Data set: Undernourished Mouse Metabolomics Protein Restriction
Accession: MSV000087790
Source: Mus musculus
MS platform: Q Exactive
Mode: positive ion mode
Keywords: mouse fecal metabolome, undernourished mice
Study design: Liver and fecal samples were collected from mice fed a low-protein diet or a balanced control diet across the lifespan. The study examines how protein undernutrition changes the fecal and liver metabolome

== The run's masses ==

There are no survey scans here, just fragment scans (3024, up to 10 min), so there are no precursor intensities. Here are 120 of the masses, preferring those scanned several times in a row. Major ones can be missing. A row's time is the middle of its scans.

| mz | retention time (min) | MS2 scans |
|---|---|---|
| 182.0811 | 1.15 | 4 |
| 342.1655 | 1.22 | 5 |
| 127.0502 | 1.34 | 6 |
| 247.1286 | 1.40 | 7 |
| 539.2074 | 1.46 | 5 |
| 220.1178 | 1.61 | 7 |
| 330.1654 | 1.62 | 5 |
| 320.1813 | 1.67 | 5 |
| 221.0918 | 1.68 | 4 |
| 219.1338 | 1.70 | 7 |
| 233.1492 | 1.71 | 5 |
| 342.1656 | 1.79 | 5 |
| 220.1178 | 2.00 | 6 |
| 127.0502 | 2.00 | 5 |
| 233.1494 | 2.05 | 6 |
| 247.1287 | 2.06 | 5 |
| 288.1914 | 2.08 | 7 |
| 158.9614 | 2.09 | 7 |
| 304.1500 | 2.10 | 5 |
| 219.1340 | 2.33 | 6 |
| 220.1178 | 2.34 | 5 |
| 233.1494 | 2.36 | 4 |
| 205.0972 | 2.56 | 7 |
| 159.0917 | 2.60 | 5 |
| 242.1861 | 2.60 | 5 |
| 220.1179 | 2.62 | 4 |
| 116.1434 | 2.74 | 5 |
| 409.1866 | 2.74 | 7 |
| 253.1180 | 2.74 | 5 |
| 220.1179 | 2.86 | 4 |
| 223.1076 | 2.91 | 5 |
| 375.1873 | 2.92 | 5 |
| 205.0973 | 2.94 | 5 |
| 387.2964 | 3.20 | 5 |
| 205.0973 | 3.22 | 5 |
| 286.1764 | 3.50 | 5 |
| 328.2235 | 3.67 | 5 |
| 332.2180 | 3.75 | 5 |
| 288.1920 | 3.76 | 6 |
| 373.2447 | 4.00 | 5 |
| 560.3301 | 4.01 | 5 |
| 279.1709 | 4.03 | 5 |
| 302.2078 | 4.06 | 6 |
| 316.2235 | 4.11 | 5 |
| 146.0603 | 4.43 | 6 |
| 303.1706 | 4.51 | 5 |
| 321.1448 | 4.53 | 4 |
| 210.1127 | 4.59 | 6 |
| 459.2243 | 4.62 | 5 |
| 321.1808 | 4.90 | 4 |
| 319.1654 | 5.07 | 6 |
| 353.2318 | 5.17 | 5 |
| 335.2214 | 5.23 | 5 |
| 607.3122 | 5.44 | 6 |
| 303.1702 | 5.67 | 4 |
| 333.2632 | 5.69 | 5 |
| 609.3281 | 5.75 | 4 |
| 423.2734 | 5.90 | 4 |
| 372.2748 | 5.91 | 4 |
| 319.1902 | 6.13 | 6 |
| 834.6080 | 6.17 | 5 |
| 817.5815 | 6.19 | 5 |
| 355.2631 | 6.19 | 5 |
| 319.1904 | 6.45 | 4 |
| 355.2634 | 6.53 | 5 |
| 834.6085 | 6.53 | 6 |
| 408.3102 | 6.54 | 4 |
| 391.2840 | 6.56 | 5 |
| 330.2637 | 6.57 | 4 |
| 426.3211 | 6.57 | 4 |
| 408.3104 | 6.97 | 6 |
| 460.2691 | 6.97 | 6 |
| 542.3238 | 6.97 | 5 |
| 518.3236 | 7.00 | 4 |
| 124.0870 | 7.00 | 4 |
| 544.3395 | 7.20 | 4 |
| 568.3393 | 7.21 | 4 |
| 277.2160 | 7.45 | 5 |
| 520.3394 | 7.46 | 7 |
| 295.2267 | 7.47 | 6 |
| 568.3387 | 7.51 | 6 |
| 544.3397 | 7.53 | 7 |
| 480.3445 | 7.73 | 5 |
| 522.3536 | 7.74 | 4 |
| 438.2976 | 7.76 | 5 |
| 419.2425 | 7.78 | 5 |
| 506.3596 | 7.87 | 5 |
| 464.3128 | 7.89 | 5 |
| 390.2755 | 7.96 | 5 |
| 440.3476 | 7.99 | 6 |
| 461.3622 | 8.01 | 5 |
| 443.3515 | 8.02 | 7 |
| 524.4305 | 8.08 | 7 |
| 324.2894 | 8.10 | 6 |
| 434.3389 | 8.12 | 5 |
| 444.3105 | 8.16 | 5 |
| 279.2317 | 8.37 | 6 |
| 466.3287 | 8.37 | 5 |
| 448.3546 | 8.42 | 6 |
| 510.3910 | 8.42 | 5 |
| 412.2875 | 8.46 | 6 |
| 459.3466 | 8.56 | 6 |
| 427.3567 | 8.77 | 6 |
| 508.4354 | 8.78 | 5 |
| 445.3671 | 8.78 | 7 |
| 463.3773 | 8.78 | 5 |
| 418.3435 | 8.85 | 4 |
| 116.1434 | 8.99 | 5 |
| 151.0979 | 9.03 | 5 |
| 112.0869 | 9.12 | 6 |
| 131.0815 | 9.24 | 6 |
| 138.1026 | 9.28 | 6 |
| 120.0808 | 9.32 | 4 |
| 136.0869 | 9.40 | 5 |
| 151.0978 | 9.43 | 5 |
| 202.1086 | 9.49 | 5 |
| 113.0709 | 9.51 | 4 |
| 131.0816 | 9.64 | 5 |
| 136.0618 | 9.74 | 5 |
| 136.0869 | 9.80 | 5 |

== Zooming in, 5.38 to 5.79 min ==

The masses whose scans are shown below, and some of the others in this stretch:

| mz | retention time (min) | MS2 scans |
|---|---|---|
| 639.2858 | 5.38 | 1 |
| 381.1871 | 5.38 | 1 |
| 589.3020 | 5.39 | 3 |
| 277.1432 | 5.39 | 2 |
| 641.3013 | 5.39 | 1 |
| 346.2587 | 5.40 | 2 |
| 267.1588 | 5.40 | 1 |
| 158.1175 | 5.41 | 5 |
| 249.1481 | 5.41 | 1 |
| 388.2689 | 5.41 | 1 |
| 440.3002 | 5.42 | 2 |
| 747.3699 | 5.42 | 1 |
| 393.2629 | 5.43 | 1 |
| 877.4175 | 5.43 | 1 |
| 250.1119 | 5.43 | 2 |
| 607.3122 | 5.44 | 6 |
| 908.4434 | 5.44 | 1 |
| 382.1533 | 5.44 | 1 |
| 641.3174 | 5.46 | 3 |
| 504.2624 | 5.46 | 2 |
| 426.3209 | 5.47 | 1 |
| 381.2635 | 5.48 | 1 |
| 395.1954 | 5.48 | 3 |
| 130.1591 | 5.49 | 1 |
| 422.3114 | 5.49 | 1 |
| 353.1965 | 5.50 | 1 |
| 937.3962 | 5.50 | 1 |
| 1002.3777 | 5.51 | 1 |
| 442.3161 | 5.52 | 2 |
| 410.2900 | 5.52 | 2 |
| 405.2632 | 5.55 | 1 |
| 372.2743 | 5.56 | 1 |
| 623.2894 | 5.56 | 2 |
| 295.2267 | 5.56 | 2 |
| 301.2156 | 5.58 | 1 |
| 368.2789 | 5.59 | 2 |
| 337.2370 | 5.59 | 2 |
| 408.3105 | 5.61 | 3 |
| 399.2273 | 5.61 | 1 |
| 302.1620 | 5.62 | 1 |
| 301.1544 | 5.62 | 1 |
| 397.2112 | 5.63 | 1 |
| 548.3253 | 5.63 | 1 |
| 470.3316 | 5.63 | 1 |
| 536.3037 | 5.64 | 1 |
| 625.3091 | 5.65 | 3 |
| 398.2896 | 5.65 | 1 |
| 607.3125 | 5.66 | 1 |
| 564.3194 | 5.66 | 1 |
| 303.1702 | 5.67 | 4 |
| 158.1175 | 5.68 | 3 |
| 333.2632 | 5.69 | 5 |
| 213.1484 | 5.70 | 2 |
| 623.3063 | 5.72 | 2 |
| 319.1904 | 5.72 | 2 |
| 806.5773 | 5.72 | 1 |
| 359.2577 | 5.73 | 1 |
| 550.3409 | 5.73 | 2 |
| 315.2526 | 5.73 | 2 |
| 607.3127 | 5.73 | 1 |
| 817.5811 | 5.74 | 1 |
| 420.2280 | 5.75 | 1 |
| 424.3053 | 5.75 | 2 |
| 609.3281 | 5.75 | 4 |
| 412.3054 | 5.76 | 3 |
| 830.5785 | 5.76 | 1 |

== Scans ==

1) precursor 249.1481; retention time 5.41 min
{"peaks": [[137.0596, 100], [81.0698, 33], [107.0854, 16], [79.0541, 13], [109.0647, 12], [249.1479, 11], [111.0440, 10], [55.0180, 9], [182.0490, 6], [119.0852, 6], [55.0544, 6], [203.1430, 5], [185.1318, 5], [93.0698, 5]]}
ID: The ion is C15H21O3+.
Peak assignments:
  m/z 55.0180 C3H3O+
  m/z 55.0544 C4H7+
  m/z 79.0541 C6H7+
  m/z 81.0698 C6H9+
  m/z 93.0698 C7H9+
  m/z 107.0854 C8H11+
  m/z 109.0647 C7H9O+
  m/z 111.0440 C6H7O2+
  m/z 119.0852 C9H11+
  m/z 137.0596 C8H9O2+
  m/z 185.1318 C14H17+ (loss of CH2O2 + H2O)
  m/z 203.1430 C14H19O+ (loss of CH2O2)
  m/z 249.1479 precursor

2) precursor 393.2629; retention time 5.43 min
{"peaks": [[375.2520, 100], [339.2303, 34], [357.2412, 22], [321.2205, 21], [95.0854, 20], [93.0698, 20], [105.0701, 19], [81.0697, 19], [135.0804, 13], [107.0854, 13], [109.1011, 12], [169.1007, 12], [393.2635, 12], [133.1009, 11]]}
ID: The ion is C23H37O5+.
Peak assignments:
  m/z 81.0697 C6H9+
  m/z 93.0698 C7H9+
  m/z 95.0854 C7H11+
  m/z 105.0701 C8H9+
  m/z 107.0854 C8H11+
  m/z 109.1011 C8H13+
  m/z 133.1009 C10H13+
  m/z 135.0804 C9H11O+
  m/z 169.1007 C13H13+
  m/z 321.2205 C23H29O+
  m/z 339.2303 C23H31O2+ (loss of 3 H2O)
  m/z 357.2412 C23H33O3+ (loss of 2 H2O)
  m/z 375.2520 C23H35O4+ (loss of H2O)
  m/z 393.2635 precursor

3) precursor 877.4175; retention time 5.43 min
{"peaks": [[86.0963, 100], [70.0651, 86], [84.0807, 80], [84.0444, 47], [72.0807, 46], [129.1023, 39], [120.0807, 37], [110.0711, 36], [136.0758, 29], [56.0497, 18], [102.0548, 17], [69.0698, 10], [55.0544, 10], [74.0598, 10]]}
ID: Fragments with one fitting formula: 136.0758 C8H10NO+, 129.1023 C6H13N2O+, 120.0807 C8H10N+, 110.0711 C5H8N3+, 102.0548 C4H8NO2+, 86.0963 C5H12N+, 84.0807 C5H10N+, 84.0444 C4H6NO+, 74.0598 C3H8NO+, 72.0807 C4H10N+, 70.0651 C4H8N+, 69.0698 C5H9+, 56.0497 C3H6N+, 55.0544 C4H7+.

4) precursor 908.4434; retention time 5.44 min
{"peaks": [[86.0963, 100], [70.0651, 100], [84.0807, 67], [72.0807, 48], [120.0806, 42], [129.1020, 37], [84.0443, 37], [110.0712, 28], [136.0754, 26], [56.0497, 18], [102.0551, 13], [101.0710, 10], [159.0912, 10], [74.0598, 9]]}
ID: Fragments with one fitting formula: 159.0912 C10H11N2+, 136.0754 C8H10NO+, 129.1020 C6H13N2O+, 120.0806 C8H10N+, 110.0712 C5H8N3+, 102.0551 C4H8NO2+, 101.0710 C4H9N2O+, 86.0963 C5H12N+, 84.0807 C5H10N+, 84.0443 C4H6NO+, 74.0598 C3H8NO+, 72.0807 C4H10N+, 70.0651 C4H8N+, 56.0497 C3H6N+.

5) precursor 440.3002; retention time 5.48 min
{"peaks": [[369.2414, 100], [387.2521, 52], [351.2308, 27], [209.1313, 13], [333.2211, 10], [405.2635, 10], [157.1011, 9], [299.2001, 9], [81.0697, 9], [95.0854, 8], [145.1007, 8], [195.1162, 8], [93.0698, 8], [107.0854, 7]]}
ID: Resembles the [M+NH4]+ spectrum of 3-Dehydrocholic acid (CC(CCC(=O)O)C1CCC2C3C(O)CC4CC(=O)CCC4(C)C3CC(O)C12C, m/z 424.3057); the precursor differs by +O. Ion C24H42NO6+, neutral C24H38O6. The link is tentative.
Peak assignments:
  m/z 81.0697 C6H9+
  m/z 93.0698 C7H9+
  m/z 95.0854 C7H11+
  m/z 107.0854 C8H11+
  m/z 145.1007 C11H13+
  m/z 157.1011 C12H13+
  m/z 351.2308 C24H31O2+
  m/z 369.2414 C24H33O3+
  m/z 387.2521 C24H35O4+ (loss of 2 H2O + NH3)

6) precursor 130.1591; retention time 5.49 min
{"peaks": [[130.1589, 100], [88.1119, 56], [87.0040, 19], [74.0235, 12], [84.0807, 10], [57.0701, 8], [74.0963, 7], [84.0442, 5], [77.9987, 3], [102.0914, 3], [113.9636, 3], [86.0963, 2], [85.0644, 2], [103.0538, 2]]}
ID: The ion is C8H20N+. Likely class: Organonitrogen compounds.
Peak assignments:
  m/z 57.0701 C4H9+ (loss of C4H11N)
  m/z 74.0963 C4H12N+ (loss of C4H8)
  m/z 88.1119 C5H14N+ (loss of C3H6)
  m/z 130.1589 precursor

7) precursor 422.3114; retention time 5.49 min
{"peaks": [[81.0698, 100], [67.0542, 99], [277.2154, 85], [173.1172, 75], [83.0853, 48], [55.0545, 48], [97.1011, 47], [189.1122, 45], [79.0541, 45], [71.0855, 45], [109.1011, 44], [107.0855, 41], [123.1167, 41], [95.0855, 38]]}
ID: The ion is C21H44NO7+. Likely class: Fatty Acyls.
Peak assignments:
  m/z 55.0545 C4H7+
  m/z 67.0542 C5H7+
  m/z 71.0855 C5H11+
  m/z 79.0541 C6H7+
  m/z 81.0698 C6H9+
  m/z 83.0853 C6H11+
  m/z 95.0855 C7H11+
  m/z 97.1011 C7H13+
  m/z 107.0855 C8H11+
  m/z 109.1011 C8H13+
  m/z 123.1167 C9H15+
  m/z 173.1172 C9H17O3+
  m/z 189.1122 C9H17O4+
  m/z 277.2154 C18H29O2+

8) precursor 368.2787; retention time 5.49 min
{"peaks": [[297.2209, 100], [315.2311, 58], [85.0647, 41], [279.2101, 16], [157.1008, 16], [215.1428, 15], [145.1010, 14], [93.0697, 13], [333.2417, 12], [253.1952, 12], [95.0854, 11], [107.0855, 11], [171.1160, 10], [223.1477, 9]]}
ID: Likely formula C21H34O4 ([M+NH4]+, ion C21H38NO4+). Likely class: Steroids and steroid derivatives.
Peak assignments:
  m/z 85.0647 C5H9O+
  m/z 93.0697 C7H9+
  m/z 95.0854 C7H11+
  m/z 107.0855 C8H11+
  m/z 145.1010 C11H13+
  m/z 157.1008 C12H13+
  m/z 171.1160 C13H15+
  m/z 253.1952 C19H25+
  m/z 279.2101 C21H27+
  m/z 297.2209 C21H29O+
  m/z 315.2311 C21H31O2+ (loss of 2 H2O + NH3)
  m/z 333.2417 C21H33O3+ (loss of H2O + NH3)
Candidates for C21H34O4 [M+NH4]+, with the chance of each:
  18% Tetrahydrocorticosterone, CC12CC(O)C3C(CCC4CC(O)CCC43C)C1CCC2C(=O)CO
  16% CC(=O)C1CCC2C3C(O)CC4CC(O)CCC4(C)C3CC(O)C12C
  7% CC(=O)C1CCC2C3CC(O)C4CC(O)CCC4(C)C3C(O)CC12C
  6% CC(=O)C1CCC2C3CCC4(O)CC(O)CCC4(C)C3C(O)CC12C
  5% CC(=O)C1CCC2C3C(O)CC4CC(O)CCC4(C)C3C(O)CC12C
  48% none of these

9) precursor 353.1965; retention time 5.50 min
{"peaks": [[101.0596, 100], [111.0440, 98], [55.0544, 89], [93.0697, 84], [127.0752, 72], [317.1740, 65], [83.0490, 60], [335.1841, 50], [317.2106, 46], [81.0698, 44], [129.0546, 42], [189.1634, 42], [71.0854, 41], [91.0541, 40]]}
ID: Level 4: C19H28O6 | [M+H]+.
Peak assignments:
  m/z 55.0544 C4H7+
  m/z 71.0854 C5H11+
  m/z 81.0698 C6H9+
  m/z 83.0490 C5H7O+
  m/z 91.0541 C7H7+
  m/z 93.0697 C7H9+
  m/z 101.0596 C5H9O2+
  m/z 111.0440 C6H7O2+
  m/z 127.0752 C7H11O2+
  m/z 129.0546 C6H9O3+
  m/z 189.1634 C14H21+
  m/z 317.1740 C19H25O4+ (loss of 2 H2O)
  m/z 335.1841 C19H27O5+ (loss of H2O)

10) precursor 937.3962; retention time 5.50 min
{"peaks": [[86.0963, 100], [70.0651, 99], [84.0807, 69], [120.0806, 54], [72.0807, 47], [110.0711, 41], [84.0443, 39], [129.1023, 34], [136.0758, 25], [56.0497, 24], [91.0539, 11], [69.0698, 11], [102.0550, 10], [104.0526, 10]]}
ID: Fragments with one fitting formula: 136.0758 C8H10NO+, 129.1023 C6H13N2O+, 120.0806 C8H10N+, 110.0711 C5H8N3+, 102.0550 C4H8NO2+, 91.0539 C7H7+, 86.0963 C5H12N+, 84.0807 C5H10N+, 84.0443 C4H6NO+, 72.0807 C4H10N+, 70.0651 C4H8N+, 69.0698 C5H9+, 56.0497 C3H6N+.

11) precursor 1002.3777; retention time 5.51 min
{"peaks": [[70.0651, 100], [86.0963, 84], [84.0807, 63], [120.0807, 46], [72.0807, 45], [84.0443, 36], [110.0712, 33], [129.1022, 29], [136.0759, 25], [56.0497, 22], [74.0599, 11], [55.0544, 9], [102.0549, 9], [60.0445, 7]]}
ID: Fragments with one fitting formula: 136.0759 C8H10NO+, 129.1022 C6H13N2O+, 120.0807 C8H10N+, 110.0712 C5H8N3+, 102.0549 C4H8NO2+, 86.0963 C5H12N+, 84.0807 C5H10N+, 84.0443 C4H6NO+, 74.0599 C3H8NO+, 72.0807 C4H10N+, 70.0651 C4H8N+, 60.0445 C2H6NO+, 56.0497 C3H6N+, 55.0544 C4H7+.

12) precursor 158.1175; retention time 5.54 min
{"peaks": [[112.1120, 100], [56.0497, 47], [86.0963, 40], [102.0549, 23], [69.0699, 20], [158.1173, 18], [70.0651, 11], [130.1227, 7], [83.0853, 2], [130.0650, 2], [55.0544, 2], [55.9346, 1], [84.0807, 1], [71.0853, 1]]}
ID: Likely formula C8H15NO2 ([M+H]+, ion C8H16NO2+).
Peak assignments:
  m/z 56.0497 C3H6N+
  m/z 69.0699 C5H9+ (loss of C3H7NO2)
  m/z 70.0651 C4H8N+ (loss of C4H8O2)
  m/z 86.0963 C5H12N+ (loss of C3H4O2)
  m/z 102.0549 C4H8NO2+ (loss of C4H8)
  m/z 112.1120 C7H14N+ (loss of CH2O2)
  m/z 130.1227 C7H16NO+ (loss of CO)
  m/z 158.1173 precursor
Candidates for C8H15NO2 [M+H]+, with the chance of each:
  13% 2-(ethenylamino)-4-methylpentanoic acid, C=CNC(CC(C)C)C(=O)O
  4% 2-methyl-4-(2-methylpropyl)-1,3-oxazolidin-5-one, CC(C)CC1NC(C)OC1=O
  83% none of these

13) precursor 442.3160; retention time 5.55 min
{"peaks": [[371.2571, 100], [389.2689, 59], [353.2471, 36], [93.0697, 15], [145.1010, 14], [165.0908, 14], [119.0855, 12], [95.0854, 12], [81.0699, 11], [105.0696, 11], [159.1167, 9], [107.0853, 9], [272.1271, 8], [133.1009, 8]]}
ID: Likely formula C24H40O6 ([M+NH4]+, ion C24H44NO6+). Likely class: Steroids and steroid derivatives.
Peak assignments:
  m/z 81.0699 C6H9+
  m/z 93.0697 C7H9+
  m/z 95.0854 C7H11+
  m/z 105.0696 C8H9+
  m/z 107.0853 C8H11+
  m/z 119.0855 C9H11+
  m/z 133.1009 C10H13+
  m/z 145.1010 C11H13+
  m/z 159.1167 C12H15+
  m/z 165.0908 C10H13O2+
  m/z 353.2471 C24H33O2+
  m/z 371.2571 C24H35O3+
  m/z 389.2689 C24H37O4+ (loss of 2 H2O + NH3)
Candidates for C24H40O6 [M+NH4]+, with the chance of each:
  5% 1b,3a,7b-Trihydroxy-5b-cholanoic acid, CC12CCC3C(C(O)CC4CC(O)CC(O)C43C)C1CCC2C(O)CCCC(=O)O
  4% CC(CC(O)C(=O)O)C1CC(O)C2C3C(O)CC4CC(O)CCC4(C)C3CCC12C
  3% CC(C(O)CC(=O)O)C1CCC2C3C(O)CC4CC(O)CCC4(C)C3CC(O)C12C
  88% none of these

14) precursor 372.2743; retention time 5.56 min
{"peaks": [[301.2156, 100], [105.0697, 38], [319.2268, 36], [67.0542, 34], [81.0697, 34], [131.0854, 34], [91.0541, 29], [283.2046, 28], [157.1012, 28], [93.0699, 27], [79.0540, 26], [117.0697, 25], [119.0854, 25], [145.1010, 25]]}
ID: Neutral formula C20H34O5 ([M+NH4]+); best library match dinoprost, SMILES CCCCCC(O)C=CC1C(O)CC(O)C1CC=CCCCC(=O)O. Belongs to Lipids and lipid-like molecules > Fatty Acyls.
Peak assignments:
  m/z 67.0542 C5H7+
  m/z 79.0540 C6H7+
  m/z 81.0697 C6H9+
  m/z 91.0541 C7H7+
  m/z 93.0699 C7H9+
  m/z 105.0697 C8H9+
  m/z 117.0697 C9H9+
  m/z 119.0854 C9H11+
  m/z 131.0854 C10H11+
  m/z 145.1010 C11H13+
  m/z 157.1012 C12H13+
  m/z 283.2046 C20H27O+
  m/z 301.2156 C20H29O2+
  m/z 319.2268 C20H31O3+ (loss of 2 H2O + NH3)

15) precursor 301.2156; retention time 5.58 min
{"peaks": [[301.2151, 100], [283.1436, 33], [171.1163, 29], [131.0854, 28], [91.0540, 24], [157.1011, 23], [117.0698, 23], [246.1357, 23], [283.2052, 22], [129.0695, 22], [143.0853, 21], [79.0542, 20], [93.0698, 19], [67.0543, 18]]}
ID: Neutral losses: H2O to 283.2052. Fragments with one fitting formula: 171.1163 C13H15+, 157.1011 C12H13+, 143.0853 C11H11+, 131.0854 C10H11+, 129.0695 C10H9+, 117.0698 C9H9+, 93.0698 C7H9+, 91.0540 C7H7+, 79.0542 C6H7+, 67.0543 C5H7+.

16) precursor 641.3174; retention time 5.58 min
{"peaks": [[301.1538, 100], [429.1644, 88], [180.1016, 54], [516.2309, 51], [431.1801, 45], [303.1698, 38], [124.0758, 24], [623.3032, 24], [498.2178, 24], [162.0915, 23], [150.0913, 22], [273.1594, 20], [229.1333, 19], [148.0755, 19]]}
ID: Best formula C32H39F3N8O3 as [M+H]+; not identified further.
Peak assignments:
  m/z 148.0755 C9H10NO+
  m/z 150.0913 C9H12NO+
  m/z 180.1016 C10H14NO2+
  m/z 498.2178 C25H28F2N6O3+•
  m/z 516.2309 C25H29F3N7O2+
  m/z 623.3032 C32H38F3N8O2+ (loss of H2O)

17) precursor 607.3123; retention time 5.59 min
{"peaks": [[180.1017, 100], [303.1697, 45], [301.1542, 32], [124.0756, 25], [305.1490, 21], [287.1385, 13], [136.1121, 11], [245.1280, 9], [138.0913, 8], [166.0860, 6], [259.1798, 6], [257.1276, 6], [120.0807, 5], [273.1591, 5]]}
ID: Likely formula C33H42N4O7 ([M+H]+, ion C33H43N4O7+). Likely class: Tetrapyrroles and derivatives.
Peak assignments:
  m/z 120.0807 C8H10N+
  m/z 124.0756 C7H10NO+
  m/z 136.1121 C9H14N+
  m/z 138.0913 C8H12NO+
  m/z 166.0860 C9H12NO2+
  m/z 180.1017 C10H14NO2+
  m/z 245.1280 C14H17N2O2+
  m/z 257.1276 C15H17N2O2+
  m/z 259.1798 C16H23N2O+
  m/z 273.1591 C16H21N2O2+
  m/z 287.1385 C16H19N2O3+
  m/z 301.1542 C17H21N2O3+
  m/z 303.1697 C17H23N2O3+
  m/z 305.1490 C16H21N2O4+

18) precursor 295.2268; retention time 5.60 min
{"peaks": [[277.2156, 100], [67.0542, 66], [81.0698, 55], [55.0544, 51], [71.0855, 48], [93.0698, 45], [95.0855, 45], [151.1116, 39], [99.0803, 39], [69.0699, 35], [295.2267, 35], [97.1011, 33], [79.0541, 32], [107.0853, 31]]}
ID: The ion is C18H31O3+.
Peak assignments:
  m/z 55.0544 C4H7+
  m/z 67.0542 C5H7+
  m/z 69.0699 C5H9+
  m/z 71.0855 C5H11+
  m/z 79.0541 C6H7+
  m/z 81.0698 C6H9+
  m/z 93.0698 C7H9+
  m/z 95.0855 C7H11+
  m/z 97.1011 C7H13+
  m/z 99.0803 C6H11O+
  m/z 107.0853 C8H11+
  m/z 151.1116 C10H15O+
  m/z 277.2156 C18H29O2+ (loss of H2O)
  m/z 295.2267 precursor

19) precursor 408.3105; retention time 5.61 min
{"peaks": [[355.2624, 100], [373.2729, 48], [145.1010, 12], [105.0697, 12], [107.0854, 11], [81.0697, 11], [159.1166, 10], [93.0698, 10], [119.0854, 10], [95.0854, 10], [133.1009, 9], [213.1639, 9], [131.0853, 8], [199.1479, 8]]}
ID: The ion is C24H42NO4+. Likely class: Steroids and steroid derivatives.
Peak assignments:
  m/z 81.0697 C6H9+
  m/z 93.0698 C7H9+
  m/z 95.0854 C7H11+
  m/z 105.0697 C8H9+
  m/z 107.0854 C8H11+
  m/z 119.0854 C9H11+
  m/z 131.0853 C10H11+
  m/z 133.1009 C10H13+
  m/z 145.1010 C11H13+
  m/z 159.1166 C12H15+
  m/z 199.1479 C15H19+
  m/z 213.1639 C16H21+
  m/z 355.2624 C24H35O2+ (loss of 2 H2O + NH3)
  m/z 373.2729 C24H37O3+ (loss of H2O + NH3)

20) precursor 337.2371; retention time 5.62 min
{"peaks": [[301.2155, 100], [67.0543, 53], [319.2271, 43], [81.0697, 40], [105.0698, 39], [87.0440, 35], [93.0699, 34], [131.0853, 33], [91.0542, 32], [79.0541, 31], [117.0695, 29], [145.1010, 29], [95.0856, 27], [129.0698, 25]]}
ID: Appears at about the same time as scan 14, and together they fit one molecule, C20H34O5, as [M+NH4]+ there and [M+H-H2O]+ here. The ion is then C20H33O4+.
Peak assignments:
  m/z 67.0543 C5H7+
  m/z 79.0541 C6H7+
  m/z 81.0697 C6H9+
  m/z 87.0440 C4H7O2+
  m/z 91.0542 C7H7+
  m/z 93.0699 C7H9+
  m/z 95.0856 C7H11+
  m/z 105.0698 C8H9+
  m/z 117.0695 C9H9+
  m/z 129.0698 C10H9+
  m/z 131.0853 C10H11+
  m/z 145.1010 C11H13+
  m/z 301.2155 C20H29O2+ (loss of 2 H2O)
  m/z 319.2271 C20H31O3+ (loss of H2O)

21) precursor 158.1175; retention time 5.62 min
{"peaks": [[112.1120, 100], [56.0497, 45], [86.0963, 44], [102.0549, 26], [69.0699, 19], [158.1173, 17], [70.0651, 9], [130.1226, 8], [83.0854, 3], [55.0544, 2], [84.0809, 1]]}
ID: Likely formula C8H15NO2 ([M+H]+, ion C8H16NO2+).
Peak assignments:
  m/z 56.0497 C3H6N+
  m/z 69.0699 C5H9+ (loss of C3H7NO2)
  m/z 70.0651 C4H8N+ (loss of C4H8O2)
  m/z 86.0963 C5H12N+ (loss of C3H4O2)
  m/z 102.0549 C4H8NO2+ (loss of C4H8)
  m/z 112.1120 C7H14N+ (loss of CH2O2)
  m/z 130.1226 C7H16NO+ (loss of CO)
  m/z 158.1173 precursor
Candidates for C8H15NO2 [M+H]+, with the chance of each:
  13% 2-(ethenylamino)-4-methylpentanoic acid, C=CNC(CC(C)C)C(=O)O
  4% 2-methyl-4-(2-methylpropyl)-1,3-oxazolidin-5-one, CC(C)CC1NC(C)OC1=O
  83% none of these

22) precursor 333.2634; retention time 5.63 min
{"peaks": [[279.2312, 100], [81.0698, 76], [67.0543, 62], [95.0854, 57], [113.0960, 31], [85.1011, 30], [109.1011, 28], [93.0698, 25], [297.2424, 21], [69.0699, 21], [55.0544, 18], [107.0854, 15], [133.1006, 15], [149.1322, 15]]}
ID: Likely formula C18H36O5 ([M+H]+, ion C18H37O5+). Likely class: Fatty Acyls.
Peak assignments:
  m/z 55.0544 C4H7+
  m/z 67.0543 C5H7+
  m/z 69.0699 C5H9+
  m/z 81.0698 C6H9+
  m/z 85.1011 C6H13+
  m/z 93.0698 C7H9+
  m/z 95.0854 C7H11+
  m/z 107.0854 C8H11+
  m/z 109.1011 C8H13+
  m/z 113.0960 C7H13O+
  m/z 133.1006 C10H13+
  m/z 149.1322 C11H17+
  m/z 279.2312 C18H31O2+ (loss of 3 H2O)
  m/z 297.2424 C18H33O3+ (loss of 2 H2O)
Candidates for C18H36O5 [M+H]+, with the chance of each:
  5% CCCCCC(O)C(O)CC(O)CCCCCCCCC(=O)O (in silico)
  4% 9,10,13-trihydroxystearic acid, CCCCCC(O)CCC(O)C(O)CCCCCCCC(=O)O
  3% 9,12,13-trihydroxyoctadecanoic acid, CCCCCC(O)C(O)CCC(O)CCCCCCCC(=O)O (in silico)
  88% none of these

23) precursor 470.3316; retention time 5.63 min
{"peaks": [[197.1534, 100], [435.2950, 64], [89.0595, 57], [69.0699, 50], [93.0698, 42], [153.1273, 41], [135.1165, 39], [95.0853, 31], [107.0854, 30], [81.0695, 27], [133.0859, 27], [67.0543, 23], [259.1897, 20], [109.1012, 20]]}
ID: Likely formula C22H44O9 ([M+NH4]+, ion C22H48NO9+).
Peak assignments:
  m/z 67.0543 C5H7+
  m/z 69.0699 C5H9+
  m/z 81.0695 C6H9+
  m/z 89.0595 C4H9O2+
  m/z 93.0698 C7H9+
  m/z 95.0853 C7H11+
  m/z 107.0854 C8H11+
  m/z 109.1012 C8H13+
  m/z 133.0859 C6H13O3+
  m/z 135.1165 C10H15+
  m/z 153.1273 C10H17O+
  m/z 197.1534 C12H21O2+
  m/z 435.2950 C22H43O8+ (loss of H2O + NH3)
Candidates for C22H44O9 [M+NH4]+, with the chance of each:
  12% O=C(CCCCCCCCCO)OCCOCCOCCOCCOCCOCCO (in silico)
  88% none of these

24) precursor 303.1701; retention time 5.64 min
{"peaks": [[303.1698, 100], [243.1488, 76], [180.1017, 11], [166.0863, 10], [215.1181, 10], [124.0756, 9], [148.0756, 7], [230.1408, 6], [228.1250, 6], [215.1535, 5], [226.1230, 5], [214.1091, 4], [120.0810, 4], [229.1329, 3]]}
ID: The ion is C17H23N2O3+. Likely class: Tetrapyrroles and derivatives. May be an in-source fragment.
Peak assignments:
  m/z 120.0810 C8H10N+
  m/z 124.0756 C7H10NO+
  m/z 148.0756 C9H10NO+
  m/z 166.0863 C9H12NO2+
  m/z 180.1017 C10H14NO2+
  m/z 215.1181 C13H15N2O+ (loss of C4H8O2)
  m/z 215.1535 C14H19N2+ (loss of C3H4O3)
  m/z 226.1230 C15H16NO+ (loss of C2H7NO2)
  m/z 243.1488 C15H19N2O+ (loss of C2H4O2)
  m/z 303.1698 precursor

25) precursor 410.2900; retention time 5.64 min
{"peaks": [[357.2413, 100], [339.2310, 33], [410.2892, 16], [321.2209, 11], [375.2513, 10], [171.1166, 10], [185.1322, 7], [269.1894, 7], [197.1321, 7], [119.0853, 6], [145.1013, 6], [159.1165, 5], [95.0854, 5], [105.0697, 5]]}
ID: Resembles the [M+NH4]+ spectrum of 3-Dehydrocholic acid (CC(CCC(=O)O)C1CCC2C3C(O)CC4CC(=O)CCC4(C)C3CC(O)C12C, m/z 424.3057); the precursor differs by -CH2. So [M+NH4]+ of C23H36O5. The link is tentative.
Peak assignments:
  m/z 95.0854 C7H11+
  m/z 105.0697 C8H9+
  m/z 119.0853 C9H11+
  m/z 145.1013 C11H13+
  m/z 159.1165 C12H15+
  m/z 171.1166 C13H15+
  m/z 185.1322 C14H17+
  m/z 197.1321 C15H17+
  m/z 321.2209 C23H29O+
  m/z 339.2310 C23H31O2+
  m/z 357.2413 C23H33O3+ (loss of 2 H2O + NH3)
  m/z 410.2892 precursor

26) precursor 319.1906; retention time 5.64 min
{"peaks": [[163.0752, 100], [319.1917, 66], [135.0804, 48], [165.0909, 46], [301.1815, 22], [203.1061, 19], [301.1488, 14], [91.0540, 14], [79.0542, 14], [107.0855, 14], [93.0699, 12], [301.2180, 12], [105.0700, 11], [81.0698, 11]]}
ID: The ion is C19H27O4+.
Peak assignments:
  m/z 79.0542 C6H7+
  m/z 81.0698 C6H9+
  m/z 91.0540 C7H7+
  m/z 93.0699 C7H9+
  m/z 105.0700 C8H9+
  m/z 107.0855 C8H11+
  m/z 135.0804 C9H11O+
  m/z 163.0752 C10H11O2+
  m/z 165.0909 C10H13O2+
  m/z 203.1061 C13H15O2+
  m/z 319.1917 precursor

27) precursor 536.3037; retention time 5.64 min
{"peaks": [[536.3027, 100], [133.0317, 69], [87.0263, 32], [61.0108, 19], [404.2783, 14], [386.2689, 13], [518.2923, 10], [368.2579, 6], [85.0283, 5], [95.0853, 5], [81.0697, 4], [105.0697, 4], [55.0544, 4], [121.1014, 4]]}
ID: Level 4: C29H46NO6S+.
Peak assignments:
  m/z 55.0544 C4H7+
  m/z 61.0108 C2H5S+
  m/z 81.0697 C6H9+
  m/z 85.0283 C4H5O2+
  m/z 87.0263 C4H7S+
  m/z 95.0853 C7H11+
  m/z 105.0697 C8H9+
  m/z 121.1014 C9H13+
  m/z 133.0317 C5H9O2S+
  m/z 368.2579 C24H34NO2+
  m/z 386.2689 C24H36NO3+
  m/z 404.2783 C24H38NO4+
  m/z 518.2923 C29H44NO5S+ (loss of H2O)
  m/z 536.3027 precursor

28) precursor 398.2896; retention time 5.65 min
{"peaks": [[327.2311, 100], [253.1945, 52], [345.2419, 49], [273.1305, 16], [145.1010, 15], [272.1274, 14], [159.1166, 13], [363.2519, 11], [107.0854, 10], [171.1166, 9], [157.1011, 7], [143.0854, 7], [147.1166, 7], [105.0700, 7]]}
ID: The ion is C22H40NO5+. Likely class: Steroids and steroid derivatives.
Peak assignments:
  m/z 105.0700 C8H9+
  m/z 107.0854 C8H11+
  m/z 143.0854 C11H11+
  m/z 145.1010 C11H13+
  m/z 147.1166 C11H15+
  m/z 157.1011 C12H13+
  m/z 159.1166 C12H15+
  m/z 171.1166 C13H15+
  m/z 253.1945 C19H25+
  m/z 327.2311 C22H31O2+
  m/z 345.2419 C22H33O3+ (loss of 2 H2O + NH3)
  m/z 363.2519 C22H35O4+ (loss of H2O + NH3)

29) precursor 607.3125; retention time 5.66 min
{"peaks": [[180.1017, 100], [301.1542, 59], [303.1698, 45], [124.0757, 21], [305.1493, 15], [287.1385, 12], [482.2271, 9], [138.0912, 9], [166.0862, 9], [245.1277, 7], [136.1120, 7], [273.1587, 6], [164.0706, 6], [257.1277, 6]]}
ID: Likely formula C33H42N4O7 ([M+H]+, ion C33H43N4O7+). Likely class: Tetrapyrroles and derivatives.
Peak assignments:
  m/z 124.0757 C7H10NO+
  m/z 136.1120 C9H14N+
  m/z 138.0912 C8H12NO+
  m/z 164.0706 C9H10NO2+
  m/z 166.0862 C9H12NO2+
  m/z 180.1017 C10H14NO2+
  m/z 245.1277 C14H17N2O2+
  m/z 257.1277 C15H17N2O2+
  m/z 273.1587 C16H21N2O2+
  m/z 287.1385 C16H19N2O3+
  m/z 301.1542 C17H21N2O3+
  m/z 303.1698 C17H23N2O3+
  m/z 305.1493 C16H21N2O4+
  m/z 482.2271 C26H32N3O6+

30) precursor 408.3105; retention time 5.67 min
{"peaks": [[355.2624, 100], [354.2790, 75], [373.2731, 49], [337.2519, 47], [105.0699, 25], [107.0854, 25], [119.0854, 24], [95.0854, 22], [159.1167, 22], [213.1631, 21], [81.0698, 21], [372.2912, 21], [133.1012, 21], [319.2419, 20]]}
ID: The ion is C24H42NO4+. Likely class: Steroids and steroid derivatives.
Peak assignments:
  m/z 81.0698 C6H9+
  m/z 95.0854 C7H11+
  m/z 105.0699 C8H9+
  m/z 107.0854 C8H11+
  m/z 119.0854 C9H11+
  m/z 133.1012 C10H13+
  m/z 159.1167 C12H15+
  m/z 213.1631 C16H21+
  m/z 319.2419 C24H31+
  m/z 337.2519 C24H33O+
  m/z 354.2790 C24H36NO+ (loss of 3 H2O)
  m/z 355.2624 C24H35O2+ (loss of 2 H2O + NH3)
  m/z 373.2731 C24H37O3+ (loss of H2O + NH3)

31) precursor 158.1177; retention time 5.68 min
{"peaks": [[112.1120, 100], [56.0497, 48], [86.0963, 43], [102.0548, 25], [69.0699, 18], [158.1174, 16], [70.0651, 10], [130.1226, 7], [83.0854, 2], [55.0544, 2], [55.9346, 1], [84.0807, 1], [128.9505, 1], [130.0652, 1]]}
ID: Likely formula C8H15NO2 ([M+H]+, ion C8H16NO2+).
Peak assignments:
  m/z 56.0497 C3H6N+
  m/z 69.0699 C5H9+ (loss of C3H7NO2)
  m/z 70.0651 C4H8N+ (loss of C4H8O2)
  m/z 86.0963 C5H12N+ (loss of C3H4O2)
  m/z 102.0548 C4H8NO2+ (loss of C4H8)
  m/z 112.1120 C7H14N+ (loss of CH2O2)
  m/z 130.1226 C7H16NO+ (loss of CO)
  m/z 158.1174 precursor
Candidates for C8H15NO2 [M+H]+, with the chance of each:
  13% 2-(ethenylamino)-4-methylpentanoic acid, C=CNC(CC(C)C)C(=O)O
  4% 2-methyl-4-(2-methylpropyl)-1,3-oxazolidin-5-one, CC(C)CC1NC(C)OC1=O
  83% none of these

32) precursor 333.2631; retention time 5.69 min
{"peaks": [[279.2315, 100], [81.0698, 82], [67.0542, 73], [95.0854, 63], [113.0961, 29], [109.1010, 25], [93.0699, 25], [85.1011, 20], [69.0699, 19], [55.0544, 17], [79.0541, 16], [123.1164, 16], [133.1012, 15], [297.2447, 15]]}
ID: Likely formula C18H36O5 ([M+H]+, ion C18H37O5+). Likely class: Fatty Acyls.
Peak assignments:
  m/z 55.0544 C4H7+
  m/z 67.0542 C5H7+
  m/z 69.0699 C5H9+
  m/z 79.0541 C6H7+
  m/z 81.0698 C6H9+
  m/z 85.1011 C6H13+
  m/z 93.0699 C7H9+
  m/z 95.0854 C7H11+
  m/z 109.1010 C8H13+
  m/z 113.0961 C7H13O+
  m/z 123.1164 C9H15+
  m/z 133.1012 C10H13+
  m/z 279.2315 C18H31O2+ (loss of 3 H2O)
Candidates for C18H36O5 [M+H]+, with the chance of each:
  5% CCCCCC(O)C(O)CC(O)CCCCCCCCC(=O)O (in silico)
  4% 9,10,13-trihydroxystearic acid, CCCCCC(O)CCC(O)C(O)CCCCCCCC(=O)O
  3% 9,12,13-trihydroxyoctadecanoic acid, CCCCCC(O)C(O)CCC(O)CCCCCCCC(=O)O (in silico)
  88% none of these

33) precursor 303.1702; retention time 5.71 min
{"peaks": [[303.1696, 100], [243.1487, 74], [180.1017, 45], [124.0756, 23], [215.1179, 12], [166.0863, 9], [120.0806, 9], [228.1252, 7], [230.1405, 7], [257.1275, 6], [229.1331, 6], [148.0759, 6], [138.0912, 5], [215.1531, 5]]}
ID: The ion is C17H23N2O3+. May be an in-source fragment.
Peak assignments:
  m/z 120.0806 C8H10N+
  m/z 124.0756 C7H10NO+
  m/z 138.0912 C8H12NO+
  m/z 148.0759 C9H10NO+
  m/z 166.0863 C9H12NO2+
  m/z 180.1017 C10H14NO2+
  m/z 215.1179 C13H15N2O+ (loss of C4H8O2)
  m/z 215.1531 C14H19N2+ (loss of C3H4O3)
  m/z 229.1331 C14H17N2O+ (loss of C3H6O2)
  m/z 243.1487 C15H19N2O+ (loss of C2H4O2)
  m/z 257.1275 C15H17N2O2+ (loss of C2H6O)
  m/z 303.1696 precursor

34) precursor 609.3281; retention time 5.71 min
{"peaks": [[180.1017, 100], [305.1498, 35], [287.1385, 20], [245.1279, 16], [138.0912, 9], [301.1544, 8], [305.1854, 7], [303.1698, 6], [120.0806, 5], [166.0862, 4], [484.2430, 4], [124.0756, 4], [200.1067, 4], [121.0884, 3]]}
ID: Likely formula C33H44N4O7 ([M+H]+, ion C33H45N4O7+). Likely class: Tetrapyrroles and derivatives.
Peak assignments:
  m/z 120.0806 C8H10N+
  m/z 138.0912 C8H12NO+
  m/z 166.0862 C9H12NO2+
  m/z 180.1017 C10H14NO2+
  m/z 245.1279 C14H17N2O2+
  m/z 287.1385 C16H19N2O3+
  m/z 301.1544 C17H21N2O3+
  m/z 303.1698 C17H23N2O3+
  m/z 305.1498 C16H21N2O4+
  m/z 305.1854 C17H25N2O3+

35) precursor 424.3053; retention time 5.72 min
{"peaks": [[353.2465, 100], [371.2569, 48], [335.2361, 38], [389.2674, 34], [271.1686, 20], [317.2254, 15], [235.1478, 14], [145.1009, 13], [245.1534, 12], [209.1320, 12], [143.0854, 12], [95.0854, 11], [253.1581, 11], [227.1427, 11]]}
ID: The ion is C24H42NO5+. Likely class: Steroids and steroid derivatives.
Peak assignments:
  m/z 95.0854 C7H11+
  m/z 143.0854 C11H11+
  m/z 145.1009 C11H13+
  m/z 209.1320 C16H17+
  m/z 227.1427 C16H19O+
  m/z 335.2361 C24H31O+
  m/z 353.2465 C24H33O2+
  m/z 371.2569 C24H35O3+ (loss of 2 H2O + NH3)
  m/z 389.2674 C24H37O4+ (loss of H2O + NH3)

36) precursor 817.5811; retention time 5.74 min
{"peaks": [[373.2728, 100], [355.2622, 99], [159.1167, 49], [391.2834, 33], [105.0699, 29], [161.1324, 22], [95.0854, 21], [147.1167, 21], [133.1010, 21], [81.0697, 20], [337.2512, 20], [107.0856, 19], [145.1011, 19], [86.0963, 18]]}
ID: Fragments with one fitting formula: 161.1324 C12H17+, 159.1167 C12H15+, 147.1167 C11H15+, 145.1011 C11H13+, 133.1010 C10H13+, 107.0856 C8H11+, 105.0699 C8H9+, 95.0854 C7H11+, 86.0963 C5H12N+, 81.0697 C6H9+.

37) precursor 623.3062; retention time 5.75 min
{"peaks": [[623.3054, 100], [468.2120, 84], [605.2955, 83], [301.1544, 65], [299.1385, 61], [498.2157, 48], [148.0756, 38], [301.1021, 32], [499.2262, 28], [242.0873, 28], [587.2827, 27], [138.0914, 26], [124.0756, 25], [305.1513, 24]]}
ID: Likely formula C33H42N4O8 ([M+H]+, ion C33H43N4O8+). Likely class: Tetrapyrroles and derivatives.
Peak assignments:
  m/z 124.0756 C7H10NO+
  m/z 138.0914 C8H12NO+
  m/z 148.0756 C9H10NO+
  m/z 242.0873 C7H16NO8+
  m/z 299.1385 C17H19N2O3+
  m/z 301.1544 C17H21N2O3+
  m/z 305.1513 C19H19N3O+•
  m/z 468.2120 C25H30N3O6+
  m/z 498.2157 C30H30N2O5+•
  m/z 605.2955 C33H41N4O7+ (loss of H2O)
  m/z 623.3054 precursor

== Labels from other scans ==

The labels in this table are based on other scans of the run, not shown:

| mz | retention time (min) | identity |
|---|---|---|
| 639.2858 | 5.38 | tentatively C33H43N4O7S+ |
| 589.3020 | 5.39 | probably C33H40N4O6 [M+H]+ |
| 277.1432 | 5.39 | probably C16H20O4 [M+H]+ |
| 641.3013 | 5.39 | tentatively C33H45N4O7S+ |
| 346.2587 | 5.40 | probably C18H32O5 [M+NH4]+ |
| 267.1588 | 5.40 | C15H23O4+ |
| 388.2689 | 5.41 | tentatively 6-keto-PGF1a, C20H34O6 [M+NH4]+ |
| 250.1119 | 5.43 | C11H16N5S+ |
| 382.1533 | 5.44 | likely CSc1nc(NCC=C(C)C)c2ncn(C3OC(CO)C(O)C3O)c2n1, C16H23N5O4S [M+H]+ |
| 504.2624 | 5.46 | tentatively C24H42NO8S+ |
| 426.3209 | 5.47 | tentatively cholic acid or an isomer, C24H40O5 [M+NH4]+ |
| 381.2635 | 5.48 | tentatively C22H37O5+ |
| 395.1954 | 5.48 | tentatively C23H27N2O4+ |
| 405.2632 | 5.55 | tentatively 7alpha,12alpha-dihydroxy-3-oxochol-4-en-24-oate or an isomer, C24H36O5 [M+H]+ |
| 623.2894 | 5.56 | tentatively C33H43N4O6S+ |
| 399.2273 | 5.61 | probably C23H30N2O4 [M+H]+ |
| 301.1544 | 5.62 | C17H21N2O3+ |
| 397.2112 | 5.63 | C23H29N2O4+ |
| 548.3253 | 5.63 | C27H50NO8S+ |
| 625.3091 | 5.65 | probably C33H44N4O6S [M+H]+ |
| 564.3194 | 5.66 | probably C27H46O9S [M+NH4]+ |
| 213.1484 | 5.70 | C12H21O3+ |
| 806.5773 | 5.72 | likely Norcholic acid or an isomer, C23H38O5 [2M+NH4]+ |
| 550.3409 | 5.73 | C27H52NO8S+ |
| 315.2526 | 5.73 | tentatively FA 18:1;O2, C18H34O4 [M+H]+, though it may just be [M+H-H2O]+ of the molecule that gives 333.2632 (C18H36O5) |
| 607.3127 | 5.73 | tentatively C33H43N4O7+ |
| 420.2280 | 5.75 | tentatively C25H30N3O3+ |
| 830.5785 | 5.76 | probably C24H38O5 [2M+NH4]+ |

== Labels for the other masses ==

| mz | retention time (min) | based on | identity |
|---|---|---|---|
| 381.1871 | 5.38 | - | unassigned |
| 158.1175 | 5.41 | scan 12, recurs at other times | probably C8H15NO2 [M+H]+ (perhaps background, or a peak's tail) |
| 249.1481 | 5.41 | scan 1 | C15H21O3+ |
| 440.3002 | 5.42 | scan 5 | probably C24H38O6 [M+NH4]+ |
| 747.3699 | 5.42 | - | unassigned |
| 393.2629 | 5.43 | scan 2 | C23H37O5+ |
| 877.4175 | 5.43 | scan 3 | unassigned |
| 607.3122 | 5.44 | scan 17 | probably C33H42N4O7 [M+H]+ |
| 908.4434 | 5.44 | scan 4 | unassigned |
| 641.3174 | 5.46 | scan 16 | probably C32H39F3N8O3 [M+H]+ |
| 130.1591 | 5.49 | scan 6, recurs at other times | C8H20N+ (perhaps background, or a peak's tail) |
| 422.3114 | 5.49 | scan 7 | C21H44NO7+ |
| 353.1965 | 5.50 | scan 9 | probably C19H28O6 [M+H]+ |
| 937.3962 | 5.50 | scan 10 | unassigned |
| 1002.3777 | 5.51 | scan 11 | unassigned |
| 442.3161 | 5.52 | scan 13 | probably C24H40O6 [M+NH4]+ |
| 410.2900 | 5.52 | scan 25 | probably C23H36O5 [M+NH4]+ |
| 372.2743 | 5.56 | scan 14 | putatively dinoprost, C20H34O5 [M+NH4]+ |
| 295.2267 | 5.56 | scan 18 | C18H31O3+ |
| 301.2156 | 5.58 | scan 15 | unassigned |
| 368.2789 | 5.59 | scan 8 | probably C21H34O4 [M+NH4]+ |
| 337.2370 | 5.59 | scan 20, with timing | probably [M+H-H2O]+ of the molecule that gives 372.2743 (putatively dinoprost) |
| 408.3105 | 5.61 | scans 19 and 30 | C24H42NO4+ |
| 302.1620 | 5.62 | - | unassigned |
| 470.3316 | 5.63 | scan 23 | probably C22H44O9 [M+NH4]+ |
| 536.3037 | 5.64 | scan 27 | C29H46NO6S+ |
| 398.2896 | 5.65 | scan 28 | C22H40NO5+ |
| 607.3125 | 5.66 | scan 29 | probably C33H42N4O7 [M+H]+ |
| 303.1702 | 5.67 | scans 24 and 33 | C17H23N2O3+ |
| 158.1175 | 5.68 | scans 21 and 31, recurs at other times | probably C8H15NO2 [M+H]+ (perhaps background, or a peak's tail) |
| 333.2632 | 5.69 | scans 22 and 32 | probably C18H36O5 [M+H]+ |
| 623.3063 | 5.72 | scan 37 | probably C33H42N4O8 [M+H]+ |
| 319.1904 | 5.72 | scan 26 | C19H27O4+ |
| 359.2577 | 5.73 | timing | probably [M+H-2H2O]+ of the molecule that gives 806.5773 (likely Norcholic acid or an isomer) |
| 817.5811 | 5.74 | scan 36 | unassigned |
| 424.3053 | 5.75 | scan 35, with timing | probably [M+NH4]+ of the molecule that gives 830.5785 (C24H38O5) |
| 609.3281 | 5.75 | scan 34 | probably C33H44N4O7 [M+H]+ |
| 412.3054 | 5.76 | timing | probably [M+NH4]+ of the molecule that gives 806.5773 (likely Norcholic acid or an isomer) |

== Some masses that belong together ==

- At 5.56 min, 2 masses probably come from one molecule, putatively dinoprost (C20H34O5): 372.2743 [M+NH4]+ and 337.2370 [M+H-H2O]+.
- At 5.72 min, 3 masses probably come from one molecule, likely Norcholic acid or an isomer (C23H38O5): 806.5773 [2M+NH4]+, 412.3054 [M+NH4]+ and 359.2577 [M+H-2H2O]+.
- At 5.76 min, 2 masses probably come from one molecule, C24H38O5: 830.5785 [2M+NH4]+ and 424.3053 [M+NH4]+.